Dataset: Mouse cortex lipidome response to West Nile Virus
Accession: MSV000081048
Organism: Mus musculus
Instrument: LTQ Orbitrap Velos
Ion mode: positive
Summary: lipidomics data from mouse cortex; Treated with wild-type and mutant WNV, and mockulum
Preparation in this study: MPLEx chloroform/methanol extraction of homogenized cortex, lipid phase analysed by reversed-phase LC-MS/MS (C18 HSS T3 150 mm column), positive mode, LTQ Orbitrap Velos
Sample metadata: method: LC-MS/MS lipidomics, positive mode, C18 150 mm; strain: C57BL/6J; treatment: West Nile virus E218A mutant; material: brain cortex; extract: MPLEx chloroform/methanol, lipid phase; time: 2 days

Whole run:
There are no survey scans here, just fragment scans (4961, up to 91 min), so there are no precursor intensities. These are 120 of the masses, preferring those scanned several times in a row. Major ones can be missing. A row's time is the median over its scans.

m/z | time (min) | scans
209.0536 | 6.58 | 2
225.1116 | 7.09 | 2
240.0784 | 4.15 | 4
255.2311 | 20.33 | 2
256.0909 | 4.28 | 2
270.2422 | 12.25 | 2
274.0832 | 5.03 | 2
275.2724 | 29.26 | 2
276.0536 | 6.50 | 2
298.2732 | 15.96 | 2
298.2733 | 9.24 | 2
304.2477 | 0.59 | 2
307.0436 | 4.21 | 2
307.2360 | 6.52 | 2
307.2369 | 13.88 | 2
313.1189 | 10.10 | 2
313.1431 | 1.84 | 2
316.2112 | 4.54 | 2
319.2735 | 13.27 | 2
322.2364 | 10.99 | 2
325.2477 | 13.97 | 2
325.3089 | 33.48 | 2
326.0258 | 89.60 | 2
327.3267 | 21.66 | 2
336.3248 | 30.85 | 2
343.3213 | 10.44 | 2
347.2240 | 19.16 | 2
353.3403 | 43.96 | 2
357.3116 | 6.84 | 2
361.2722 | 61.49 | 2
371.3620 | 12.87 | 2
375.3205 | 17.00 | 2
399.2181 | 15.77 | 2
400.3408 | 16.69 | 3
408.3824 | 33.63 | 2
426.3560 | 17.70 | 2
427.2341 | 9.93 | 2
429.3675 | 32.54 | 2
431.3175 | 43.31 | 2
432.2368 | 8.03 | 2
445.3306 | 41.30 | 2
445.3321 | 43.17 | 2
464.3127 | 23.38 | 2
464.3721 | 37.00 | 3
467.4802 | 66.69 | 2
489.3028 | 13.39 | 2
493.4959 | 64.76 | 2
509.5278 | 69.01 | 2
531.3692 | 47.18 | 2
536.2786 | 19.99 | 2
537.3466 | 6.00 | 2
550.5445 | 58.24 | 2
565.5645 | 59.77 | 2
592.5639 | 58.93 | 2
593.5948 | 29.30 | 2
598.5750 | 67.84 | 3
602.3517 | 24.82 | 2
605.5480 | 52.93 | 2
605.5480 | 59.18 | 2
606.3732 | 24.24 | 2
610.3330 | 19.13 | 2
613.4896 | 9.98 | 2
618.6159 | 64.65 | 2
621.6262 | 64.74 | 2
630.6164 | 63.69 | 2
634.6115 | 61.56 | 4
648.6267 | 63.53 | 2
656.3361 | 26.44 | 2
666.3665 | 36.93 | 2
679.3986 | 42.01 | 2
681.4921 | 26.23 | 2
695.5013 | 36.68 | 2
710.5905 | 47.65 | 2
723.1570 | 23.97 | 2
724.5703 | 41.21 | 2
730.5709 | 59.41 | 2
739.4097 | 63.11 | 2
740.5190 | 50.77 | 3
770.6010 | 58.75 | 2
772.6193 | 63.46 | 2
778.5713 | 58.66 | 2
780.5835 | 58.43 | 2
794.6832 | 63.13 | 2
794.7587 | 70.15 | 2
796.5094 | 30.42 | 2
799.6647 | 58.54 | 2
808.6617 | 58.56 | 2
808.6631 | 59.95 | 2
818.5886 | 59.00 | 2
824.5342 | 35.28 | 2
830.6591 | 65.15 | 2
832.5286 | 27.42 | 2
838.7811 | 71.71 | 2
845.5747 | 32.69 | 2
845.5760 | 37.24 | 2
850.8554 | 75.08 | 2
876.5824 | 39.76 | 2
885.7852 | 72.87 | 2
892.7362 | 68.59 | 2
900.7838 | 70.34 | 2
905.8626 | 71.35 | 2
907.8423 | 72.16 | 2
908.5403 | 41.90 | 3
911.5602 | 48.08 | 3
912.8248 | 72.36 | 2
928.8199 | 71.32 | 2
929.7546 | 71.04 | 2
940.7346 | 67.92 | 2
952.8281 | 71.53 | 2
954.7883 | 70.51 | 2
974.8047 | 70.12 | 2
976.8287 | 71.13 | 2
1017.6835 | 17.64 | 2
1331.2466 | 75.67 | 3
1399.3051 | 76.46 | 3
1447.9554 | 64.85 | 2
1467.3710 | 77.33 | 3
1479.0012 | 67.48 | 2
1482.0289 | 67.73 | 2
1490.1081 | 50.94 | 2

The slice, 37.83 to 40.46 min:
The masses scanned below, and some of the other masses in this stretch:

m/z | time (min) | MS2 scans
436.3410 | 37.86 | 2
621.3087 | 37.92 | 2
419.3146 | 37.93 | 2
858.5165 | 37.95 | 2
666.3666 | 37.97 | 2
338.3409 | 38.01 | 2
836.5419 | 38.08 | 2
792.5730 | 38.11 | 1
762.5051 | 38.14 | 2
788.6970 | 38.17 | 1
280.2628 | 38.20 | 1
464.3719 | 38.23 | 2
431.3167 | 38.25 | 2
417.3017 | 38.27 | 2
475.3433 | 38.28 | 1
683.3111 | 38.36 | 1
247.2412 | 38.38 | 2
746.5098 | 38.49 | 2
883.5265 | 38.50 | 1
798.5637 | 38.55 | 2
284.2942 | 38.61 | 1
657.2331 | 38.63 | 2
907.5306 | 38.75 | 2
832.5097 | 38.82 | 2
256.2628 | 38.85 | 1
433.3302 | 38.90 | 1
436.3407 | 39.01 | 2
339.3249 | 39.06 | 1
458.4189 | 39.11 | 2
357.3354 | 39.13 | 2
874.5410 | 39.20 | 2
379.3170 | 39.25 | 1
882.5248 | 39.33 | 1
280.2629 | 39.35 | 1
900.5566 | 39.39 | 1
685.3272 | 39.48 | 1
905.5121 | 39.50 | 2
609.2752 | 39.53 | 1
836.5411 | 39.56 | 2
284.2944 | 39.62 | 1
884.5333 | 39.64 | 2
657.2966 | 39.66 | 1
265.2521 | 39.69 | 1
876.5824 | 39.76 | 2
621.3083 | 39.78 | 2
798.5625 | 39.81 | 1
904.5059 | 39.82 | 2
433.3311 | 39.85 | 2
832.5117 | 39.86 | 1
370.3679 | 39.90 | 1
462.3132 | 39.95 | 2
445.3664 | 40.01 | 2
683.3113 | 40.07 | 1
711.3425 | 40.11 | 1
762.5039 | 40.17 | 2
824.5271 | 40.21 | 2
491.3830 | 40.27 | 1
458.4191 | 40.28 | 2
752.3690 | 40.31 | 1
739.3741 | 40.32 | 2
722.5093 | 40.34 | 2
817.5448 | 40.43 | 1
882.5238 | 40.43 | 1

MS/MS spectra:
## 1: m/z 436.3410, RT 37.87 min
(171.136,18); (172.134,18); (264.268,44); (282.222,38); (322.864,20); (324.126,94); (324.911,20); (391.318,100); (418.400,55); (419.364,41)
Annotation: Tentative composition C26H46NO4+. This scan alone may not settle the call. Much of the strong signal is not assigned to this ion.

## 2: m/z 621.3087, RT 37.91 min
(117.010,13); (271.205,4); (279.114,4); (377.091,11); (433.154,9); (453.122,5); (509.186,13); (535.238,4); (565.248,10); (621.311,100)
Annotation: [M+H]+ of C33H50O7P2; best candidate, uncertain: CC(C)(C)c1ccc(OP2OCC3(CO2)COP(=O)(Oc2ccc(C(C)(C)C)cc2C(C)(C)C)OC3)c(C(C)(C)C)c1.
Peak assignments: m/z 621.311 C33H51O7P2+ (precursor) | m/z 565.248 C29H43O7P2+ loss of C4H8 | m/z 535.238 C28H41O6P2+ loss of C5H10O | m/z 509.186 C25H35O7P2+ | m/z 453.122 C21H27O7P2+ | m/z 433.154 C19H31O7P2+ | m/z 377.091 C15H23O7P2+ | m/z 279.114 C15H20O3P+ | m/z 271.205 C19H27O+
Possible structures for C33H50O7P2 [M+H]+ (probability): CC(C)(C)c1ccc(OP2OCC3(CO2)COP(=O)(Oc2ccc(C(C)(C)C)cc2C(C)(C)C)OC3)c(C(C)(C)C)c1, p=0.55 | something else, p=0.45

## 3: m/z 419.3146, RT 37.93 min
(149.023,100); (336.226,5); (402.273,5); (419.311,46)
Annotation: Likely formula C26H42O4 ([M+H]+, ion C26H43O4+). Likely class: Benzene and substituted derivatives.
Peak assignments: m/z 419.311 C26H43O4+ (precursor) | m/z 149.023 C8H5O3+

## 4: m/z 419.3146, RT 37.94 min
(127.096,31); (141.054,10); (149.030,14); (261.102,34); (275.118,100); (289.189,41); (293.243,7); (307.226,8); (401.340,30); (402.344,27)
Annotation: Ion formula C26H43O4+; adduct and structure open. This scan alone may not settle the call. Much of the strong signal is not assigned to this ion.

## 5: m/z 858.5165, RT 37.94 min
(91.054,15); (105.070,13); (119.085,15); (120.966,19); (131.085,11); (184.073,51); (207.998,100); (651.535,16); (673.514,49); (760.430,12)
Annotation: Likely formula C46H78NO10P ([M+Na]+, ion C46H78NNaO10P+). Likely class: Glycerophospholipids.
Peak assignments: m/z 207.998 C3H8NNaO6P+ | m/z 131.085 C10H11+ | m/z 119.085 C9H11+ | m/z 105.070 C8H9+ | m/z 91.054 C7H7+

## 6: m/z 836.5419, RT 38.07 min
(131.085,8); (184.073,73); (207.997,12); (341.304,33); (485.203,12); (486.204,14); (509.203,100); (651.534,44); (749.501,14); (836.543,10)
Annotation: Fragments are those of a phosphatidylserine. Mass fits PS 40:6, C46H78NO10P, as [M+H]+.
Peak assignments: m/z 836.543 C46H79NO10P+ (precursor) | m/z 341.304 C21H41O3+ | m/z 131.085 C10H11+

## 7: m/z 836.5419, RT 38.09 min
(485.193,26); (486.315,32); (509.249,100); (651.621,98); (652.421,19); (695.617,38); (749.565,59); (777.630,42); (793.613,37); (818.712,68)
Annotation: Tentative composition C46H79NO10P+.

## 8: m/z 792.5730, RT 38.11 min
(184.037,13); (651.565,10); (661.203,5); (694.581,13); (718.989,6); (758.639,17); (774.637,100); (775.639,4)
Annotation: Tentative composition C42H83NO10P+. Much of the strong signal is not assigned to this ion.

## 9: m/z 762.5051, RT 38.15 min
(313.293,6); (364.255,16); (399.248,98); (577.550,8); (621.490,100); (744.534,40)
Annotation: phosphatidylethanolamine; PE 38:7; C43H72NO8P; [M+H]+.
Peak assignments: m/z 621.490 C41H65O4+

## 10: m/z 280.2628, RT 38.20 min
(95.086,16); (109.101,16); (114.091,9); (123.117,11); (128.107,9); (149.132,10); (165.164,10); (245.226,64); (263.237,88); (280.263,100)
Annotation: Likely the lipid FA 18:2 amide (C18H33NO, [M+H]+).
Peak assignments: m/z 280.263 C18H34NO+ (precursor) | m/z 263.237 C18H31O+ loss of NH3 | m/z 245.226 C18H29+ loss of H2O + NH3 | m/z 165.164 C12H21+ | m/z 149.132 C11H17+ | m/z 128.107 C7H14NO+ | m/z 123.117 C9H15+ | m/z 114.091 C6H12NO+ | m/z 109.101 C8H13+ | m/z 95.086 C7H11+

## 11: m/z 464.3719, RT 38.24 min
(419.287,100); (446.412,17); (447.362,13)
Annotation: Ion formula C28H50NO4+; adduct and structure open. This scan alone may not settle the call. Much of the strong signal is not assigned to this ion.

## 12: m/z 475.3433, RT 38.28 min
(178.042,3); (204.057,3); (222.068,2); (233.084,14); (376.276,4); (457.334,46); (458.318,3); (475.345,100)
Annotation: Losses from the precursor: H2O to 457.334. Ranked ion formulas (unconfirmed): C29H48ClN2O+, score 0.24.

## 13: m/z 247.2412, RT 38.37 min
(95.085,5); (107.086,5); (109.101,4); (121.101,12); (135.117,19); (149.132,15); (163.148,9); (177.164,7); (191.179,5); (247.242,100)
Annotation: Ion formula C18H31+; adduct and structure open.
Peak assignments: m/z 247.242 C18H31+ (precursor) | m/z 191.179 C14H23+ loss of C4H8 | m/z 177.164 C13H21+ loss of C5H10 | m/z 163.148 C12H19+ loss of C6H12 | m/z 149.132 C11H17+ loss of C7H14 | m/z 135.117 C10H15+ | m/z 121.101 C9H13+ | m/z 109.101 C8H13+ | m/z 107.086 C8H11+ | m/z 95.085 C7H11+

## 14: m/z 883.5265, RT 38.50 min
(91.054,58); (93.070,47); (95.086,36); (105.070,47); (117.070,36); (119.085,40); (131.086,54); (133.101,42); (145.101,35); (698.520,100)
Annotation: Small ions: 145.101 C11H13+, 133.101 C10H13+, 131.086 C10H11+, 119.085 C9H11+, 117.070 C9H9+, 105.070 C8H9+, 95.086 C7H11+, 93.070 C7H9+, 91.054 C7H7+. Commonly read as 91.054 (benzyl or tropylium), though other structures fit.

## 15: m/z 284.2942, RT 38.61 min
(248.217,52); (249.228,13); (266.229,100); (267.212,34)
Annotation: Tentative composition C18H38NO+. This scan alone may not settle the call. Much of the strong signal is not assigned to this ion.

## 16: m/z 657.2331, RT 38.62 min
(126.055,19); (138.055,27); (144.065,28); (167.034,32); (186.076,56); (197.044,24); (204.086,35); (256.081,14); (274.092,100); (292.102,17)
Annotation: Neutral formula C25H42N2O19 ([M+H-H2O]+); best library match 3'-SLN, SMILES CC(=O)NC1C(O)OC(CO)C(OC2OC(CO)C(O)C(OC3(C(=O)O)CC(O)C(NC(C)=O)C(C(O)C(O)CO)O3)C2O)C1O. Isomers are not excluded.
Peak assignments: m/z 292.102 C11H18NO8+ | m/z 274.092 C11H16NO7+ | m/z 256.081 C11H14NO6+ | m/z 204.086 C8H14NO5+ | m/z 197.044 C9H9O5+ | m/z 186.076 C8H12NO4+ | m/z 167.034 C8H7O4+ | m/z 144.065 C6H10NO3+ | m/z 138.055 C7H8NO2+ | m/z 126.055 C6H8NO2+

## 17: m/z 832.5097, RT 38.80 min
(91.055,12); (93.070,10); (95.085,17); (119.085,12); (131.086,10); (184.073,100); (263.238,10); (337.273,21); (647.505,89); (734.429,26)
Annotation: Fragments are those of a phosphatidylserine. Mass fits PS 40:8, C46H74NO10P, as [M+H]+.
Peak assignments: m/z 734.429 C44H63O7P+• | m/z 647.505 C43H67O4+ | m/z 337.273 C21H37O3+ | m/z 263.238 C18H31O+ | m/z 131.086 C10H11+ | m/z 119.085 C9H11+ | m/z 95.085 C7H11+ | m/z 93.070 C7H9+ | m/z 91.055 C7H7+

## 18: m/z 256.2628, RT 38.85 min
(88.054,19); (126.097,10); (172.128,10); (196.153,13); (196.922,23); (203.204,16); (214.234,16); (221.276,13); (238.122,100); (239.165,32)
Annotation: Tentative composition C16H34NO+. This scan alone may not settle the call. Much of the strong signal is not assigned to this ion.

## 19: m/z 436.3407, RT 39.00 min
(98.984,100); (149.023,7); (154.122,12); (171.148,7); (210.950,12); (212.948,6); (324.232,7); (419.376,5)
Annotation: Tentative composition C26H46NO4+. This scan alone may not settle the call. Much of the strong signal is not assigned to this ion.

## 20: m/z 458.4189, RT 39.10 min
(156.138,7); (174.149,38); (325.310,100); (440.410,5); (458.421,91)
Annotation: Likely formula C27H55NO4 ([M+H]+, ion C27H56NO4+). Likely class: Fatty Acyls.
Peak assignments: m/z 458.421 C27H56NO4+ (precursor) | m/z 440.410 C27H54NO3+ loss of H2O | m/z 325.310 C21H41O2+ | m/z 174.149 C9H20NO2+ | m/z 156.138 C9H18NO+
Possible structures for C27H55NO4 [M+H]+ (probability): CCCCCCCCCCCCCCCCCC(=O)OC(C)CN(CC(C)O)CC(C)O (in silico), p=0.10 | something else, p=0.90

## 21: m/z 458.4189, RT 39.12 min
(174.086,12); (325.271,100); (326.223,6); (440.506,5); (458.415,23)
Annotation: Ion formula C27H56NO4+; adduct and structure open. This scan alone may not settle the call. Much of the strong signal is not assigned to this ion.

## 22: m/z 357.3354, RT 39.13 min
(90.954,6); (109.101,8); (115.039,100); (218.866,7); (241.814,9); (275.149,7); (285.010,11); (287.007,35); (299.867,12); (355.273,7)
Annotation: Tentative composition C22H45O3+. This ion alone may not settle the call.

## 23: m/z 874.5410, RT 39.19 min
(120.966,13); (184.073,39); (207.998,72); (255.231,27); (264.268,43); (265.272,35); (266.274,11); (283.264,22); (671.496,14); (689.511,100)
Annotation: Tentative composition C45H81NO13P+. This ion alone may not settle the call.
Peak assignments: m/z 689.511 C38H74O8P+ | m/z 283.264 C18H35O2+ | m/z 264.268 C18H34N+ | m/z 255.231 C16H31O2+ | m/z 184.073 C5H15NO4P+

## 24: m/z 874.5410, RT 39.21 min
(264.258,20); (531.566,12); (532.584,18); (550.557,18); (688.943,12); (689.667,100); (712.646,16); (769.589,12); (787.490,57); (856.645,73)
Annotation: Tentative composition C45H81NO13P+. This ion alone may not settle the call. Much of the strong signal is not assigned to this ion.

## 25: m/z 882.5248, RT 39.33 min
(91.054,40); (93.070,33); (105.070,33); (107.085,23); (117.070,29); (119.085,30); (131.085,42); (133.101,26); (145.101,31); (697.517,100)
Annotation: phosphatidylserine; PS 44:11; C50H76NO10P; [M+H]+.
Peak assignments: m/z 145.101 C11H13+ | m/z 133.101 C10H13+ | m/z 131.085 C10H11+ | m/z 119.085 C9H11+ | m/z 117.070 C9H9+ | m/z 107.085 C8H11+ | m/z 105.070 C8H9+ | m/z 93.070 C7H9+ | m/z 91.054 C7H7+

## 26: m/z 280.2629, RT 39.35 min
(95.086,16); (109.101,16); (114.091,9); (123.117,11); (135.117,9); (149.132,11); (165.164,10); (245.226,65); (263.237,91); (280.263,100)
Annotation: Ion formula C18H34NO+; adduct and structure open.
Peak assignments: m/z 280.263 C18H34NO+ (precursor) | m/z 263.237 C18H31O+ loss of NH3 | m/z 245.226 C18H29+ loss of H2O + NH3 | m/z 165.164 C12H21+ | m/z 149.132 C11H17+ | m/z 135.117 C10H15+ | m/z 123.117 C9H15+ | m/z 114.091 C6H12NO+ | m/z 109.101 C8H13+ | m/z 95.086 C7H11+

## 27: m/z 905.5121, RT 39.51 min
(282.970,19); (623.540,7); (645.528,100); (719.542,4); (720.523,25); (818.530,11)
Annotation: Likely formula C47H79O13P ([M+Na]+, ion C47H79NaO13P+). Likely class: Glycerophospholipids. This scan alone may not settle the call.
Peak assignments: m/z 645.528 C37H73O8+

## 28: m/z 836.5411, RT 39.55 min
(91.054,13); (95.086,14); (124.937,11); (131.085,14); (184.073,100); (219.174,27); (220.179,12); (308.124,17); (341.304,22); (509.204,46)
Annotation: Likely formula C46H78NO10P ([M+H]+, ion C46H79NO10P+). Likely class: Glycerophospholipids.
Peak assignments: m/z 341.304 C21H41O3+ | m/z 308.124 C12H23NO6P+ | m/z 219.174 C15H23O+ | m/z 184.073 C5H15NO4P+ | m/z 131.085 C10H11+ | m/z 95.086 C7H11+ | m/z 91.054 C7H7+

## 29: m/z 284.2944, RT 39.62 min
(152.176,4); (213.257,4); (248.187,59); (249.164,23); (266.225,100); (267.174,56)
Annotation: Tentative composition C18H38NO+. Much of the strong signal is not assigned to this ion.

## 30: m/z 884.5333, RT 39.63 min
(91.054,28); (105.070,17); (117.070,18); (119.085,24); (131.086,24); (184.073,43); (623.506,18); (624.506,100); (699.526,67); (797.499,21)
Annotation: Small ions: 131.086 C10H11+, 119.085 C9H11+, 117.070 C9H9+, 105.070 C8H9+, 91.054 C7H7+. Commonly read as 91.054 (benzyl or tropylium), though other structures fit.

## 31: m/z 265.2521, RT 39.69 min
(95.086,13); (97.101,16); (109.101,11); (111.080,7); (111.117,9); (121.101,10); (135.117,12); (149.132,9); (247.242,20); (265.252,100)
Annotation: Ion formula C18H33O+; adduct and structure open.
Peak assignments: m/z 265.252 C18H33O+ (precursor) | m/z 247.242 C18H31+ loss of H2O | m/z 149.132 C11H17+ | m/z 135.117 C10H15+ | m/z 121.101 C9H13+ | m/z 111.117 C8H15+ | m/z 111.080 C7H11O+ | m/z 109.101 C8H13+ | m/z 97.101 C7H13+ | m/z 95.086 C7H11+

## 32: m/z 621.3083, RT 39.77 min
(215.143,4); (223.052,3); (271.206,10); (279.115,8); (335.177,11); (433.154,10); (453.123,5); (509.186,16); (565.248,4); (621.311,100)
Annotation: Likely formula C33H50O7P2 ([M+H]+, ion C33H51O7P2+). Likely class: Benzene and substituted derivatives.
Peak assignments: m/z 621.311 C33H51O7P2+ (precursor) | m/z 565.248 C29H43O7P2+ loss of C4H8 | m/z 509.186 C25H35O7P2+ | m/z 453.123 C21H27O7P2+ | m/z 433.154 C19H31O7P2+ | m/z 335.177 C19H28O3P+ | m/z 279.115 C15H20O3P+ | m/z 271.206 C19H27O+ | m/z 223.052 C11H12O3P+ | m/z 215.143 C15H19O+

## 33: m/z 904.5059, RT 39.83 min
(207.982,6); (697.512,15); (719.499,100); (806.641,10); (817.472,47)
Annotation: Ion formula C50H76NNaO10P+; adduct and structure open. This scan alone may not settle the call.

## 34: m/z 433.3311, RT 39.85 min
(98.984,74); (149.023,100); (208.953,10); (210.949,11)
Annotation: Tentative composition C27H45O4+.
Peak assignments: m/z 149.023 C8H5O3+
Possible structures for C27H44O4 [M+H]+ (probability): 2-O-decyl 1-O-nonyl benzene-1,2-dicarboxylate, CCCCCCCCCCOC(=O)c1ccccc1C(=O)OCCCCCCCCC, p=0.16 | something else, p=0.84

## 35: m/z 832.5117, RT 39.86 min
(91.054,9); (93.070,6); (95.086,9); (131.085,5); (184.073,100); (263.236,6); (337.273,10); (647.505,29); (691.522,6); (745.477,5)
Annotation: Likely formula C46H74NO10P ([M+H]+, ion C46H75NO10P+). Likely class: Glycerophospholipids.
Peak assignments: m/z 745.477 C43H70O8P+ loss of C3H5NO2 | m/z 691.522 C45H72O3P+ | m/z 647.505 C43H67O4+ | m/z 337.273 C21H37O3+ | m/z 263.236 C18H31O+ | m/z 184.073 C5H15NO4P+ | m/z 131.085 C10H11+ | m/z 95.086 C7H11+ | m/z 93.070 C7H9+ | m/z 91.054 C7H7+

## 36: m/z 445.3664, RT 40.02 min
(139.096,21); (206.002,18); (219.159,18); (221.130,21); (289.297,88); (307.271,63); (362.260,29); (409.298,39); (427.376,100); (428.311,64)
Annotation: Tentative composition C29H49O3+. This scan alone may not settle the call. Much of the strong signal is not assigned to this ion.

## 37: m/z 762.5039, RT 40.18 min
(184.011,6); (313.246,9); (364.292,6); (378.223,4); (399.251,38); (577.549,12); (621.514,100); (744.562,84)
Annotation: Tentative composition C43H73NO8P+.
Peak assignments: m/z 399.251 C18H40O7P+ | m/z 378.223 C28H28N+

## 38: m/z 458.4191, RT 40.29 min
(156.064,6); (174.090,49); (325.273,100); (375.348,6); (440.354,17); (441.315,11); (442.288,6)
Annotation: Ion formula C27H56NO4+; adduct and structure open. This scan alone may not settle the call. Much of the strong signal is not assigned to this ion.

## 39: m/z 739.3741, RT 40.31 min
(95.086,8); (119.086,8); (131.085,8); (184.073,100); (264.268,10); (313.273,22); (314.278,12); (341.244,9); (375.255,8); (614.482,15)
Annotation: Small ions: 131.085 C10H11+, 119.086 C9H11+, 95.086 C7H11+.

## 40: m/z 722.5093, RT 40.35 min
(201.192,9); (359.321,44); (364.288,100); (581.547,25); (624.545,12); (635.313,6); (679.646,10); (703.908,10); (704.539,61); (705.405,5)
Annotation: Ion formula C41H73NO7P+; adduct and structure open. This scan alone may not settle the call.

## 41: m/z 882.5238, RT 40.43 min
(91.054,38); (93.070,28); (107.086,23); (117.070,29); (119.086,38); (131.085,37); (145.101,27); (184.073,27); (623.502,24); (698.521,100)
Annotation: Small ions: 145.101 C11H13+, 131.085 C10H11+, 119.086 C9H11+, 117.070 C9H9+, 107.086 C8H11+, 93.070 C7H9+, 91.054 C7H7+. Commonly read as 91.054 (benzyl or tropylium), though other structures fit.

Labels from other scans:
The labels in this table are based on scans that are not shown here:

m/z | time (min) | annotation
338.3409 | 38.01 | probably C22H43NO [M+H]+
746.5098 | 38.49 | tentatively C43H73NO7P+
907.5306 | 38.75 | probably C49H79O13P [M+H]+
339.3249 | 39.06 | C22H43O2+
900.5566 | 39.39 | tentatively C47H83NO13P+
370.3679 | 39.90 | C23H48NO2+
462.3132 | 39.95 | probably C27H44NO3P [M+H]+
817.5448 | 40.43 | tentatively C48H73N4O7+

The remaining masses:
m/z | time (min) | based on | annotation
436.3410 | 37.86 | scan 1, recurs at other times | tentatively C26H46NO4+ (the spectrum may be mixed) (perhaps background, or a peak's tail)
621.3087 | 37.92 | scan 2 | tentatively CC(C)(C)c1ccc(OP2OCC3(CO2)COP(=O)(Oc2ccc(C(C)(C)C)cc2C(C)(C)C)OC3)c(C(C)(C)C)c1, C33H50O7P2 [M+H]+, usually a lab contaminant
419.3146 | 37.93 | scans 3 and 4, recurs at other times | probably C26H42O4 [M+H]+ (perhaps background, or a peak's tail)
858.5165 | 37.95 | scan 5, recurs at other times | probably C46H78NO10P [M+Na]+ (perhaps background, or a peak's tail)
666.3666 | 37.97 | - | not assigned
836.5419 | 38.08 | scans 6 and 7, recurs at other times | PS 40:6, C46H78NO10P [M+H]+ (perhaps background, or a peak's tail)
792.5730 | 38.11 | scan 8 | tentatively C42H83NO10P+ (the spectrum may be mixed)
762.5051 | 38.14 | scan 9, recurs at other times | PE 38:7, C43H72NO8P [M+H]+ (perhaps background, or a peak's tail)
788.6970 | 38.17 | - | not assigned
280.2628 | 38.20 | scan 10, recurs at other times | likely FA 18:2 amide, C18H33NO [M+H]+ (perhaps background, or a peak's tail)
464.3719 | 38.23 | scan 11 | probably C28H50NO4+ (the spectrum may be mixed)
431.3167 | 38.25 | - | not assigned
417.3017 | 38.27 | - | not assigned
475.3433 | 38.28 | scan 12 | not assigned
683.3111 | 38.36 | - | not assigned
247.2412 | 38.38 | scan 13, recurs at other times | C18H31+ (perhaps background, or a peak's tail)
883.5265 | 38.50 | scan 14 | not assigned
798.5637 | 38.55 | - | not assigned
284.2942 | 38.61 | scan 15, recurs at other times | tentatively C18H38NO+ (the spectrum may be mixed) (perhaps background, or a peak's tail)
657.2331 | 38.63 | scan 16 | putatively 3'-SLN or an isomer, C25H42N2O19 [M+H-H2O]+
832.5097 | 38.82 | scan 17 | PS 40:8, C46H74NO10P [M+H]+
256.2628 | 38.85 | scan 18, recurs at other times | tentatively C16H34NO+ (the spectrum may be mixed) (perhaps background, or a peak's tail)
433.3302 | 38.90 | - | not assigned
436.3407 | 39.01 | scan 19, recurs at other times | tentatively C26H46NO4+ (the spectrum may be mixed) (perhaps background, or a peak's tail)
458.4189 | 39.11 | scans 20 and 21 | probably C27H55NO4 [M+H]+
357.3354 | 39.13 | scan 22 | tentatively C22H45O3+
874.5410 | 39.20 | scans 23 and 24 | tentatively C45H81NO13P+
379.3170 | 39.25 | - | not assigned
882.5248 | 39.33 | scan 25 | PS 44:11, C50H76NO10P [M+H]+
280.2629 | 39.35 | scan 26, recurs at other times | C18H34NO+ (perhaps background, or a peak's tail)
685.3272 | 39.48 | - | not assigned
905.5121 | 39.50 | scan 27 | probably C47H79O13P [M+Na]+
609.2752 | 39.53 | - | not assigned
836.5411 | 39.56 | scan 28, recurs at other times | probably C46H78NO10P [M+H]+ (perhaps background, or a peak's tail)
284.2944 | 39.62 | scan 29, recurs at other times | tentatively C18H38NO+ (the spectrum may be mixed) (perhaps background, or a peak's tail)
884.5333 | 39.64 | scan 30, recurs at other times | not assigned (perhaps background, or a peak's tail)
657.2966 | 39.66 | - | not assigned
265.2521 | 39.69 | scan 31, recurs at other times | C18H33O+ (perhaps background, or a peak's tail)
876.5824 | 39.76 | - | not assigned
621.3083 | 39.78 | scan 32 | probably C33H50O7P2 [M+H]+
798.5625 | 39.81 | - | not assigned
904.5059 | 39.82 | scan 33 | probably C50H76NNaO10P+
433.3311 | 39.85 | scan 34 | tentatively C27H45O4+
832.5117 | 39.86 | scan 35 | probably C46H74NO10P [M+H]+
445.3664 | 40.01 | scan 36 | tentatively C29H49O3+ (the spectrum may be mixed)
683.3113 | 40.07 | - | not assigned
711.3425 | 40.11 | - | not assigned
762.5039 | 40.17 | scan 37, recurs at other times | tentatively C43H73NO8P+ (perhaps background, or a peak's tail)
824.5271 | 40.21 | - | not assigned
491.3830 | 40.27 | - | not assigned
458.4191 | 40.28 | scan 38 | probably C27H56NO4+ (the spectrum may be mixed)
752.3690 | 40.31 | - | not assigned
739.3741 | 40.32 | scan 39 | not assigned
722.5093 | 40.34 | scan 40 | probably C41H73NO7P+
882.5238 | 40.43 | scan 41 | not assigned